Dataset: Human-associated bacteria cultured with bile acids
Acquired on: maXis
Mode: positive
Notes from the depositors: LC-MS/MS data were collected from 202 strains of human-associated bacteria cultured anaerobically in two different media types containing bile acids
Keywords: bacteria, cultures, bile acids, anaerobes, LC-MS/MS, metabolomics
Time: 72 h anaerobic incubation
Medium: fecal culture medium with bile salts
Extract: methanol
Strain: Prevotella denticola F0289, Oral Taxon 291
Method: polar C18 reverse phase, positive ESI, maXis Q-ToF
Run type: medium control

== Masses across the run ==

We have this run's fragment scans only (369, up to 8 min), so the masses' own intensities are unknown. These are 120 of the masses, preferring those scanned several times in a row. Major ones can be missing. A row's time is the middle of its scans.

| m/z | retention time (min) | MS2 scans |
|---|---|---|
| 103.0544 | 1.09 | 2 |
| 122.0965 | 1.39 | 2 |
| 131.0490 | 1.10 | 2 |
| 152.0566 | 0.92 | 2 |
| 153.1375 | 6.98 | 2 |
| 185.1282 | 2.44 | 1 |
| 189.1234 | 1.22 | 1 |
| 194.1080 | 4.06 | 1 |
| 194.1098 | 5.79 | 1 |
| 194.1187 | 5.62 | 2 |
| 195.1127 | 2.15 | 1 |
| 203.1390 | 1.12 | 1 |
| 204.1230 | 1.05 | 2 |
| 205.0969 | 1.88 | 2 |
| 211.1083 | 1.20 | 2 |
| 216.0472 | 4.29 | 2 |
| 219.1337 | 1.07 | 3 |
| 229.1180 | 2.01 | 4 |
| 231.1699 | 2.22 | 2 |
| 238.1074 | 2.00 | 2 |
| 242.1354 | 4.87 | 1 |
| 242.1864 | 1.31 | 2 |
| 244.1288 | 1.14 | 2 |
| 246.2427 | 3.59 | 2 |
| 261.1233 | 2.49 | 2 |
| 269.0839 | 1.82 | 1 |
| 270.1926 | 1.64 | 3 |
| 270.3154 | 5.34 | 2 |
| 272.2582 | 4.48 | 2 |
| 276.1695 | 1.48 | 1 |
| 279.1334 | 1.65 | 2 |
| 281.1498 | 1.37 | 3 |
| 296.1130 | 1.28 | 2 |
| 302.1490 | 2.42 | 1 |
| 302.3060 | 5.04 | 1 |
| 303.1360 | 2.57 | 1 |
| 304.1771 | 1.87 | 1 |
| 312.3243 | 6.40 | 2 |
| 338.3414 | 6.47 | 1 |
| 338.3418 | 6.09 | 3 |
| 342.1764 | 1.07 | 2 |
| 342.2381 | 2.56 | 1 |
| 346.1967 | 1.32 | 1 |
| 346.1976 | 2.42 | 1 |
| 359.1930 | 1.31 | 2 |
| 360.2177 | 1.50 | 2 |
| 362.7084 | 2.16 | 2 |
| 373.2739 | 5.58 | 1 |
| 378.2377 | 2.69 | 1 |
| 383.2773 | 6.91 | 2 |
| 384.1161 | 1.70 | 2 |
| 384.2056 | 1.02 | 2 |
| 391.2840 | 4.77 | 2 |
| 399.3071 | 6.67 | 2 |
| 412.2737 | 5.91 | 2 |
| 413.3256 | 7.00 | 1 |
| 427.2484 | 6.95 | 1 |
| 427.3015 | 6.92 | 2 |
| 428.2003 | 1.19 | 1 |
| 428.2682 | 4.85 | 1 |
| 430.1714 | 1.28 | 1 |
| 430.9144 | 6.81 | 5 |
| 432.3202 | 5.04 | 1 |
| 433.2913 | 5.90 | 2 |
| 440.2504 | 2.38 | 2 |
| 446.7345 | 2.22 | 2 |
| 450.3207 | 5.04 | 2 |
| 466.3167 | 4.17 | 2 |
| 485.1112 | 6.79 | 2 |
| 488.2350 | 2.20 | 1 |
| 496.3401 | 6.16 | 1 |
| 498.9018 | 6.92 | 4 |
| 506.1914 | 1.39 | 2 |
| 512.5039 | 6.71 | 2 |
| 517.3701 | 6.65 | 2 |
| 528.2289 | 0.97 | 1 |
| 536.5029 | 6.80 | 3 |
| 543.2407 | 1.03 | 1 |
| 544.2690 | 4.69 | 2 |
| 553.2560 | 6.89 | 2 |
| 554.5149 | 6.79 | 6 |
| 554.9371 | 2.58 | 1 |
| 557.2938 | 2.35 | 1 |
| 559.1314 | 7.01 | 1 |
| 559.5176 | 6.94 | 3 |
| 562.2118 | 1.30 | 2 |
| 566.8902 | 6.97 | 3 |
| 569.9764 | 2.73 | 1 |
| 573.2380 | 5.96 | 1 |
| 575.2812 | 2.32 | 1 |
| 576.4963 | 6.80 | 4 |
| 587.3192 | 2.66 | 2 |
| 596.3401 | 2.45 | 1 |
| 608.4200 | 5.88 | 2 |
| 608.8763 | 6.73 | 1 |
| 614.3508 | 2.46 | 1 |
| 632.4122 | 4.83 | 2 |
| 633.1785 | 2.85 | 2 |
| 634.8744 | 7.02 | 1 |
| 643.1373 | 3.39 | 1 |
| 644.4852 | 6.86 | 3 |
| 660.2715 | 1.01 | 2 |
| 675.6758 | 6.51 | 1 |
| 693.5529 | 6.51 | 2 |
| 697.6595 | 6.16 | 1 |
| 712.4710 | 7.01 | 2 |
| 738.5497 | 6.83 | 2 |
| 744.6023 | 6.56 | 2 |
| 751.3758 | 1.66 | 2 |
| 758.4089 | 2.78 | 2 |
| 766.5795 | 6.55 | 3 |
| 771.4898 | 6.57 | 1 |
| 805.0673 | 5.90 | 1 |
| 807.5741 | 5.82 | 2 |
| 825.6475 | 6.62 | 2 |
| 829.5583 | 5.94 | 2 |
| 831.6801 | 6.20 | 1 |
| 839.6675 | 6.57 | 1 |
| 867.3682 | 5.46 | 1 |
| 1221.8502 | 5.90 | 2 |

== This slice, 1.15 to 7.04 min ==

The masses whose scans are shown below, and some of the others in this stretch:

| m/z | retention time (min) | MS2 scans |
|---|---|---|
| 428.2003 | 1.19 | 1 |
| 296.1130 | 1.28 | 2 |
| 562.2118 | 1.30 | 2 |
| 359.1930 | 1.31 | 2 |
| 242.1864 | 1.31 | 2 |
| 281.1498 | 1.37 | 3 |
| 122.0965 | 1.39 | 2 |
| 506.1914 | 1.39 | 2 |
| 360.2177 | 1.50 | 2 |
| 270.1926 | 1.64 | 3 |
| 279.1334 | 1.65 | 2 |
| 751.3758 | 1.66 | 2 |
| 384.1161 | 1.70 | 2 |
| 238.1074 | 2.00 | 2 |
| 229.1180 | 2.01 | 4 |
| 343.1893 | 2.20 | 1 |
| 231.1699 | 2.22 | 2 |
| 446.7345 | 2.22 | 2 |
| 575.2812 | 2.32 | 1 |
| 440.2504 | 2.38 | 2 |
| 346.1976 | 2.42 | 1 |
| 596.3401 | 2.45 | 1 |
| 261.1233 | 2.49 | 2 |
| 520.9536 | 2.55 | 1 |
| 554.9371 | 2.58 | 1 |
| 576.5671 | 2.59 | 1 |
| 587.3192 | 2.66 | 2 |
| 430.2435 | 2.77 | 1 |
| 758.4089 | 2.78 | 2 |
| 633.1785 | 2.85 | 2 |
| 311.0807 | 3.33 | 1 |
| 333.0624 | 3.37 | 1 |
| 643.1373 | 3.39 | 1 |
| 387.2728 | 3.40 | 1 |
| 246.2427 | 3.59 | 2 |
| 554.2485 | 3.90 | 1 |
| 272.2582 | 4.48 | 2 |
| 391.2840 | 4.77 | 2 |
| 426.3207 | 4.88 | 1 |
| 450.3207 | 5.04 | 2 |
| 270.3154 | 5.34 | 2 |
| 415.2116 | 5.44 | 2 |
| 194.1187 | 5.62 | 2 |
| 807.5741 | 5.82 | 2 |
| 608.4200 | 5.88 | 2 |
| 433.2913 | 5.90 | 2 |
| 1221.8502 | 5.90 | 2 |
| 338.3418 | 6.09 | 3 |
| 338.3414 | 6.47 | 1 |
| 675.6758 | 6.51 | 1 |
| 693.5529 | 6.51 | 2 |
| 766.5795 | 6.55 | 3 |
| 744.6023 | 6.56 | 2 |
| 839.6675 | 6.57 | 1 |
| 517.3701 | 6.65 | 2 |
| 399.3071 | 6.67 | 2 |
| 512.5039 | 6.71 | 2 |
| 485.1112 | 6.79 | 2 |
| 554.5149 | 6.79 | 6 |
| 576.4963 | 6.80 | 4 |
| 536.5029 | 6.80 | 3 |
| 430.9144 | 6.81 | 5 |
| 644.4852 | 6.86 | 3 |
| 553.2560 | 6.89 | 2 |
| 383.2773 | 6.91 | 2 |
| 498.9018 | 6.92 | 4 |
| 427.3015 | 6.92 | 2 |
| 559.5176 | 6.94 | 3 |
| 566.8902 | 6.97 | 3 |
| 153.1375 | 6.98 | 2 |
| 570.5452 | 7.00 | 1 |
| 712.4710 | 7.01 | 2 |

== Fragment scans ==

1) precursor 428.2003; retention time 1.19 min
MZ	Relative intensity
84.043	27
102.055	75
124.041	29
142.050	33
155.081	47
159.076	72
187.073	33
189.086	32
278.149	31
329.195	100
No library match. No confident formula. Small ions: 159.076 C6H11N2O3+, 142.050 C6H8NO3+, 102.055 C4H8NO2+.

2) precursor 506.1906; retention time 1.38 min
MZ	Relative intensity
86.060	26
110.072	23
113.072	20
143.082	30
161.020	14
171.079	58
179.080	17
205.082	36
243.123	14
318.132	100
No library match. No confident formula. Small ions: 113.072 C5H9N2O+, 86.060 C4H8NO+.

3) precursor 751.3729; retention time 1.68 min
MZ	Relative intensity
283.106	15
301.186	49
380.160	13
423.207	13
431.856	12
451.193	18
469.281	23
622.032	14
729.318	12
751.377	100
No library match. No confident formula.

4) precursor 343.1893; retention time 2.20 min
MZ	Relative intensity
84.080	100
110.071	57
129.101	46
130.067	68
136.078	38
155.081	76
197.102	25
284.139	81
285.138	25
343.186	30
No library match. No confident formula. Small ions: 84.080 C5H10N+.

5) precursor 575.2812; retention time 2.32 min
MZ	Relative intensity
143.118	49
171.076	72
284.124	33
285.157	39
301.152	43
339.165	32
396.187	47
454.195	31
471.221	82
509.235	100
Tentative composition C25H40N6NaO8+. This ion alone may not settle the call.

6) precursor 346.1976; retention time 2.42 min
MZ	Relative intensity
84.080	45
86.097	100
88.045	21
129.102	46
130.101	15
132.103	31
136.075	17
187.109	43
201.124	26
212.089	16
Likely formula C15H27N3O6 ([M+H]+, ion C15H28N3O6+).
Possible structures for C15H27N3O6 [M+H]+ (probability):
  Leu-Asp-Val, CC(C)CC(N)C(=O)NC(CC(=O)O)C(=O)NC(C(=O)O)C(C)C 0.07
  Val-Asp-Leu, CC(C)CC(NC(=O)C(CC(=O)O)NC(=O)C(N)C(C)C)C(=O)O 0.05
  other 0.88

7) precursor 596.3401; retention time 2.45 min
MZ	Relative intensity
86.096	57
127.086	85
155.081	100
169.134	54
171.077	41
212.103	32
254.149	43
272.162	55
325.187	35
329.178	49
Peaks explained: 329.178 C9H25N6O7+, 254.149 C12H20N3O3+, 169.134 C9H17N2O+, 155.081 C7H11N2O2+, 127.086 C6H11N2O+, 86.096 C5H12N+. Tentative composition C27H46N7O8+.

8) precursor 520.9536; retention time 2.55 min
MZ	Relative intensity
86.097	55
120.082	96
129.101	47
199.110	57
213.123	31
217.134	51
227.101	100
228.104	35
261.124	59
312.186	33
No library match. No confident formula. Small ions: 86.097 C5H12N+.

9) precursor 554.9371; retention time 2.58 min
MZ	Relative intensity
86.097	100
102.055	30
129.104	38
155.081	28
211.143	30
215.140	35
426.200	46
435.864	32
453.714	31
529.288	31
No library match. No confident formula. Small ions: 102.055 C4H8NO2+, 86.097 C5H12N+.

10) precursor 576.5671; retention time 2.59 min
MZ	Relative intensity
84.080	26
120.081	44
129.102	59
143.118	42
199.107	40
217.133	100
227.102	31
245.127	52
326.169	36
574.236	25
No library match. No confident formula. Small ions: 120.081 C8H10N+, 84.080 C5H10N+.

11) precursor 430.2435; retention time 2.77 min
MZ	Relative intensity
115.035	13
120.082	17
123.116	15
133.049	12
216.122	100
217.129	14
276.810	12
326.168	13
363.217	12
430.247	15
Tentative composition C21H36NO8+. A better scan would help confirm this.

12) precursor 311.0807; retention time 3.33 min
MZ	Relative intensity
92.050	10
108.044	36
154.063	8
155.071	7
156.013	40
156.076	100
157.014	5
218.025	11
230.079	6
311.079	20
Fragments: 156.076 C6H10N3O2+, 108.044 C6H6NO+, 92.050 C6H6N+. Likely Sulfadimethoxine, COc1cc(NS(=O)(=O)c2ccc(N)cc2)nc(OC)n1 (C12H14N4O4S, [M+H]+). Class: Benzene and substituted derivatives.
Possible structures for C12H14N4O4S [M+H]+ (probability):
  Sulfadimethoxine, COc1cc(NS(=O)(=O)c2ccc(N)cc2)nc(OC)n1 0.77
  sulphamoprine, COc1cc(OC)nc(NS(=O)(=O)c2ccc(N)cc2)n1 0.09
  Sulfadoxine, COc1ncnc(NS(=O)(=O)c2ccc(N)cc2)c1OC 0.05
  other 0.09

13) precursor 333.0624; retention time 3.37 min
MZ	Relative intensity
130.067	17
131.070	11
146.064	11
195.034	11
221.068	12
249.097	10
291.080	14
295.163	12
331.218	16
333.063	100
Elutes with scan 12, and the two masses fit one molecule, C12H14N4O4S, as [M+H]+ there and [M+Na]+ here. The ion is then C12H14N4NaO4S+.

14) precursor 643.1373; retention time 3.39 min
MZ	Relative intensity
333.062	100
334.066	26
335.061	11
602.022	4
Elutes with scan 12, and the two masses fit one molecule, C12H14N4O4S, as [M+H]+ there and [2M+Na]+ here. That would make the ion C24H28N8NaO8S2+.

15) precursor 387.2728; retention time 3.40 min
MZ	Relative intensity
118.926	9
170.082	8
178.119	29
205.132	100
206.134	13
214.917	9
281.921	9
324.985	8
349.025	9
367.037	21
Composition C20H36N4NaO2+; not identified further. A better scan would help confirm this.

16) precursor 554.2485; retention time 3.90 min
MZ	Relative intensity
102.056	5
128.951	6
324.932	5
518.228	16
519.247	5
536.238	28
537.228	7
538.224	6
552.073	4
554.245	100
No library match. No confident formula. Mass differences fit H2O to 536.238, 2 H2O to 518.228.

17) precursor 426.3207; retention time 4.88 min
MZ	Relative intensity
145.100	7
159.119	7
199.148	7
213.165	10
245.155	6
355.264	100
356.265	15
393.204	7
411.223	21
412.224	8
Likely cholic acid, CC(CCC(=O)O)C1CCC2C3C(O)CC4CC(O)CCC4(C)C3CC(O)C12C or a close isomer (C24H40O5, [M+NH4]+). Class: Steroids and steroid derivatives. This ion alone may not settle the call.

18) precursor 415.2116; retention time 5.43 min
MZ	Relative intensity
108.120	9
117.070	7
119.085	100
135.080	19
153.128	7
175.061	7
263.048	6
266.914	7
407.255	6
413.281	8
Peaks explained: 175.061 C7H11O5+, 153.128 C10H17O+, 135.080 C9H11O+, 119.085 C9H11+, 117.070 C9H9+. Likely formula C24H30O6 ([M+H]+, ion C24H31O6+).
Possible structures (probability):
  Dimethyldibenzylidene sorbitol, Cc1ccc(C2OC3COC(c4ccc(C)c(C)c4)OC3C(C(O)CO)O2)cc1C as [M+H]+ 0.15
  CCc1ccc(C2OC3COC(c4ccc(CC)cc4)OC3C(C(O)CO)O2)cc1 as [M+H]+ 0.13
  Schizandrin, COc1cc2c(c(OC)c1OC)-c1c(cc(OC)c(OC)c1OC)CC(C)(O)C(C)C2 as [M+H-H2O]+ 0.10
  other 0.62

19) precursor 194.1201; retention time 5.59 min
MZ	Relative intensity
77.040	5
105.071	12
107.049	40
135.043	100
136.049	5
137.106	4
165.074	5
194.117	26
Assigned ions: 135.043 C8H7O2+, 107.049 C7H7O+. Tentative composition C11H16NO2+.

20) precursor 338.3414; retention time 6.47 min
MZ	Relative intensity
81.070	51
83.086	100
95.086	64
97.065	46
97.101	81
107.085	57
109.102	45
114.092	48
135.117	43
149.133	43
Assigned product ions: 107.085 C8H11+, 97.101 C7H13+, 95.086 C7H11+, 83.086 C6H11+. C22H43NO, seen as [M+H]+: FA 22:1 amide. Belongs to fatty acid amide.

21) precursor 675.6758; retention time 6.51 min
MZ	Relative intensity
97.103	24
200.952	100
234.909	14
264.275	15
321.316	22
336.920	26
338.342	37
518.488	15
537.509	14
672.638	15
Appears at about the same time as scan 20, and the two masses fit one molecule, C22H43NO, as [M+H]+ there and [2M+H]+ here. So this ion is probably C44H87N2O2+.

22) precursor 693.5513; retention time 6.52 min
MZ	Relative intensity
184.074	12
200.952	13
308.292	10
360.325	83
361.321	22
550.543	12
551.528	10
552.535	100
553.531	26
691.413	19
Tentative composition C37H78N2O7P+. Class: Organic phosphoric acids and derivatives. A better scan would help confirm this.

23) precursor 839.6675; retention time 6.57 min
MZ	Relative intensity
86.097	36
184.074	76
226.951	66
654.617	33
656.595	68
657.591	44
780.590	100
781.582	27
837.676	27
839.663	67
Fragment formulas: 781.582 C42H83N2NaO7P+, 780.590 C43H84NNaO7P+, 86.097 C5H12N+. A weak lead: SM 41:1;O3, C46H93N2O7P, [M+Na]+.

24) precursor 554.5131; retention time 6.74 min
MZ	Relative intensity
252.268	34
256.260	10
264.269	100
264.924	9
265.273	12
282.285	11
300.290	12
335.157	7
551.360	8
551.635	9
Fragments: 300.290 C18H38NO2+, 264.269 C18H34N+, 252.268 C17H34N+. Probably Cer 34:1;O3, C34H67NO4, as [M+H]+.

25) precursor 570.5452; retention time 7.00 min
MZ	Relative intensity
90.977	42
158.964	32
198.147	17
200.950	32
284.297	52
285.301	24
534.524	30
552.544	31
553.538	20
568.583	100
Tentative composition C35H72NO4+.

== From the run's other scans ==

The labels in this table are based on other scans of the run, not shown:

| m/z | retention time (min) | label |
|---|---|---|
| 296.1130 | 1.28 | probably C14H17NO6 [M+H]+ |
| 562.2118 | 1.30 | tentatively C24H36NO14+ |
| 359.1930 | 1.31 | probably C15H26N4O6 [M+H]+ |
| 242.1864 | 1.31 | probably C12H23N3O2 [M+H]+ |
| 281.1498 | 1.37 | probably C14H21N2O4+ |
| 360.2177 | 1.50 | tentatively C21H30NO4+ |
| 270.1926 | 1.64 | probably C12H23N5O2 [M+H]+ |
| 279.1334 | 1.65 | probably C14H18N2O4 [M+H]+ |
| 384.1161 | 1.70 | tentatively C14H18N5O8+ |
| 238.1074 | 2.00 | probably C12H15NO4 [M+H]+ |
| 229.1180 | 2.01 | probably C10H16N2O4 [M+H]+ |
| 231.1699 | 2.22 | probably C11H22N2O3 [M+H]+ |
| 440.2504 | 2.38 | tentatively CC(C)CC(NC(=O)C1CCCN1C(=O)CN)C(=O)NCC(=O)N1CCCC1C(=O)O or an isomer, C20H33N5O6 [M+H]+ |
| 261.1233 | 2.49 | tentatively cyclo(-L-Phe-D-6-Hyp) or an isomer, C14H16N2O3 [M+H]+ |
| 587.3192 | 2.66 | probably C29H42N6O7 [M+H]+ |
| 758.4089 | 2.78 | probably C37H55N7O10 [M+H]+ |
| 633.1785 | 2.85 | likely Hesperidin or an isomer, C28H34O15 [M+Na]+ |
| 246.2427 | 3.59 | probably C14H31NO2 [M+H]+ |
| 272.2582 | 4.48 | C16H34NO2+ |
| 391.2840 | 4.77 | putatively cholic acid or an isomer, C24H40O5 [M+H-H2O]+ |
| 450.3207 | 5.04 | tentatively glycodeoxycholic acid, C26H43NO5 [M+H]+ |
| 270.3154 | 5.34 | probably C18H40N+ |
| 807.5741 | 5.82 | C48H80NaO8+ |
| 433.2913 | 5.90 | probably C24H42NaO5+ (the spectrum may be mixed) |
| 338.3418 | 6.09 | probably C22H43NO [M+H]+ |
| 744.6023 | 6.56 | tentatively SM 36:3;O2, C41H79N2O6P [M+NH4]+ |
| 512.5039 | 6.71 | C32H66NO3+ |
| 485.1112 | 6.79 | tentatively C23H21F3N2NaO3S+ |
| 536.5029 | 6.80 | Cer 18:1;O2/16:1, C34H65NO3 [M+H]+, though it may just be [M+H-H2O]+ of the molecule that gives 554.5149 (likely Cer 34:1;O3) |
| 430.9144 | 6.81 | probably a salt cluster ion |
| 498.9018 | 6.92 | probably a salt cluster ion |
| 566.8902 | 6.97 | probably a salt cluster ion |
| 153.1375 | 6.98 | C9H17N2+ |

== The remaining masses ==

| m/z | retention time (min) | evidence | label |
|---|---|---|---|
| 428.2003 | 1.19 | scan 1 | no label |
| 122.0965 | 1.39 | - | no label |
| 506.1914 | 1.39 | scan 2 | no label |
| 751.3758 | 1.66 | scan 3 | no label |
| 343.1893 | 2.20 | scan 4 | no label |
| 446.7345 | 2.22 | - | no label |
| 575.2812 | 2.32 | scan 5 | tentatively C25H40N6NaO8+ |
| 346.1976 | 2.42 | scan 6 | probably C15H27N3O6 [M+H]+ |
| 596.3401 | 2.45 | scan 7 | tentatively C27H46N7O8+ |
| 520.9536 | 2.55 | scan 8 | no label |
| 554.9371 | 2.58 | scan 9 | no label |
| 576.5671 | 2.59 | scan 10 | no label |
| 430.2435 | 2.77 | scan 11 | tentatively C21H36NO8+ |
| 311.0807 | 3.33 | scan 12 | likely Sulfadimethoxine, C12H14N4O4S [M+H]+, often an added standard |
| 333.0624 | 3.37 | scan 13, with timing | probably [M+Na]+ of the molecule that gives 311.0807 (likely Sulfadimethoxine), often an added standard |
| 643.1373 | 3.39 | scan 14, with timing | probably [2M+Na]+ of the molecule that gives 311.0807 (likely Sulfadimethoxine), often an added standard |
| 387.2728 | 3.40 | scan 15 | probably C20H36N4NaO2+ |
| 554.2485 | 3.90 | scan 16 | no label |
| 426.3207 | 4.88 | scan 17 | likely cholic acid or an isomer, C24H40O5 [M+NH4]+ |
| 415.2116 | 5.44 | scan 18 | probably C24H30O6 [M+H]+ |
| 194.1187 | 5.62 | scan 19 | tentatively C11H16NO2+ |
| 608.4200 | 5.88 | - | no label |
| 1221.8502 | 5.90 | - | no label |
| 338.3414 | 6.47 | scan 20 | putatively FA 22:1 amide, C22H43NO [M+H]+, usually a lab contaminant |
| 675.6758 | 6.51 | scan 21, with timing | probably [2M+H]+ of the molecule that gives 338.3414 (putatively FA 22:1 amide), usually a lab contaminant |
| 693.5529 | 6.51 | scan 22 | tentatively C37H78N2O7P+ |
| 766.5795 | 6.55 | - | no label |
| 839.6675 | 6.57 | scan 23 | tentatively SM 41:1;O3, C46H93N2O7P [M+Na]+ |
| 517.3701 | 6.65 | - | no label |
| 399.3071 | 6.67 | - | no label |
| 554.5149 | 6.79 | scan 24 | likely Cer 34:1;O3, C34H67NO4 [M+H]+ |
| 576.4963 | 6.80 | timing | probably [M+Na]+ of the molecule that gives 554.5149 (likely Cer 34:1;O3) |
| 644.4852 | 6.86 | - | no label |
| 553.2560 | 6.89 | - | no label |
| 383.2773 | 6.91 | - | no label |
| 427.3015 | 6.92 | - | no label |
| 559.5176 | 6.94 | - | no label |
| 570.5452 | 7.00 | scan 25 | tentatively C35H72NO4+ |
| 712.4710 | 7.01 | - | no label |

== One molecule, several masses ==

- At 3.33 min, 3 masses probably come from one molecule, likely Sulfadimethoxine (C12H14N4O4S), often an added standard: 311.0807 [M+H]+, 333.0624 [M+Na]+ and 643.1373 [2M+Na]+.
- At 6.47 min, 2 masses probably come from one molecule, putatively FA 22:1 amide (C22H43NO), usually a lab contaminant: 338.3414 [M+H]+ and 675.6758 [2M+H]+.
- At 6.79 min, 2 masses probably come from one molecule, likely Cer 34:1;O3 (C34H67NO4): 554.5149 [M+H]+ and 576.4963 [M+Na]+.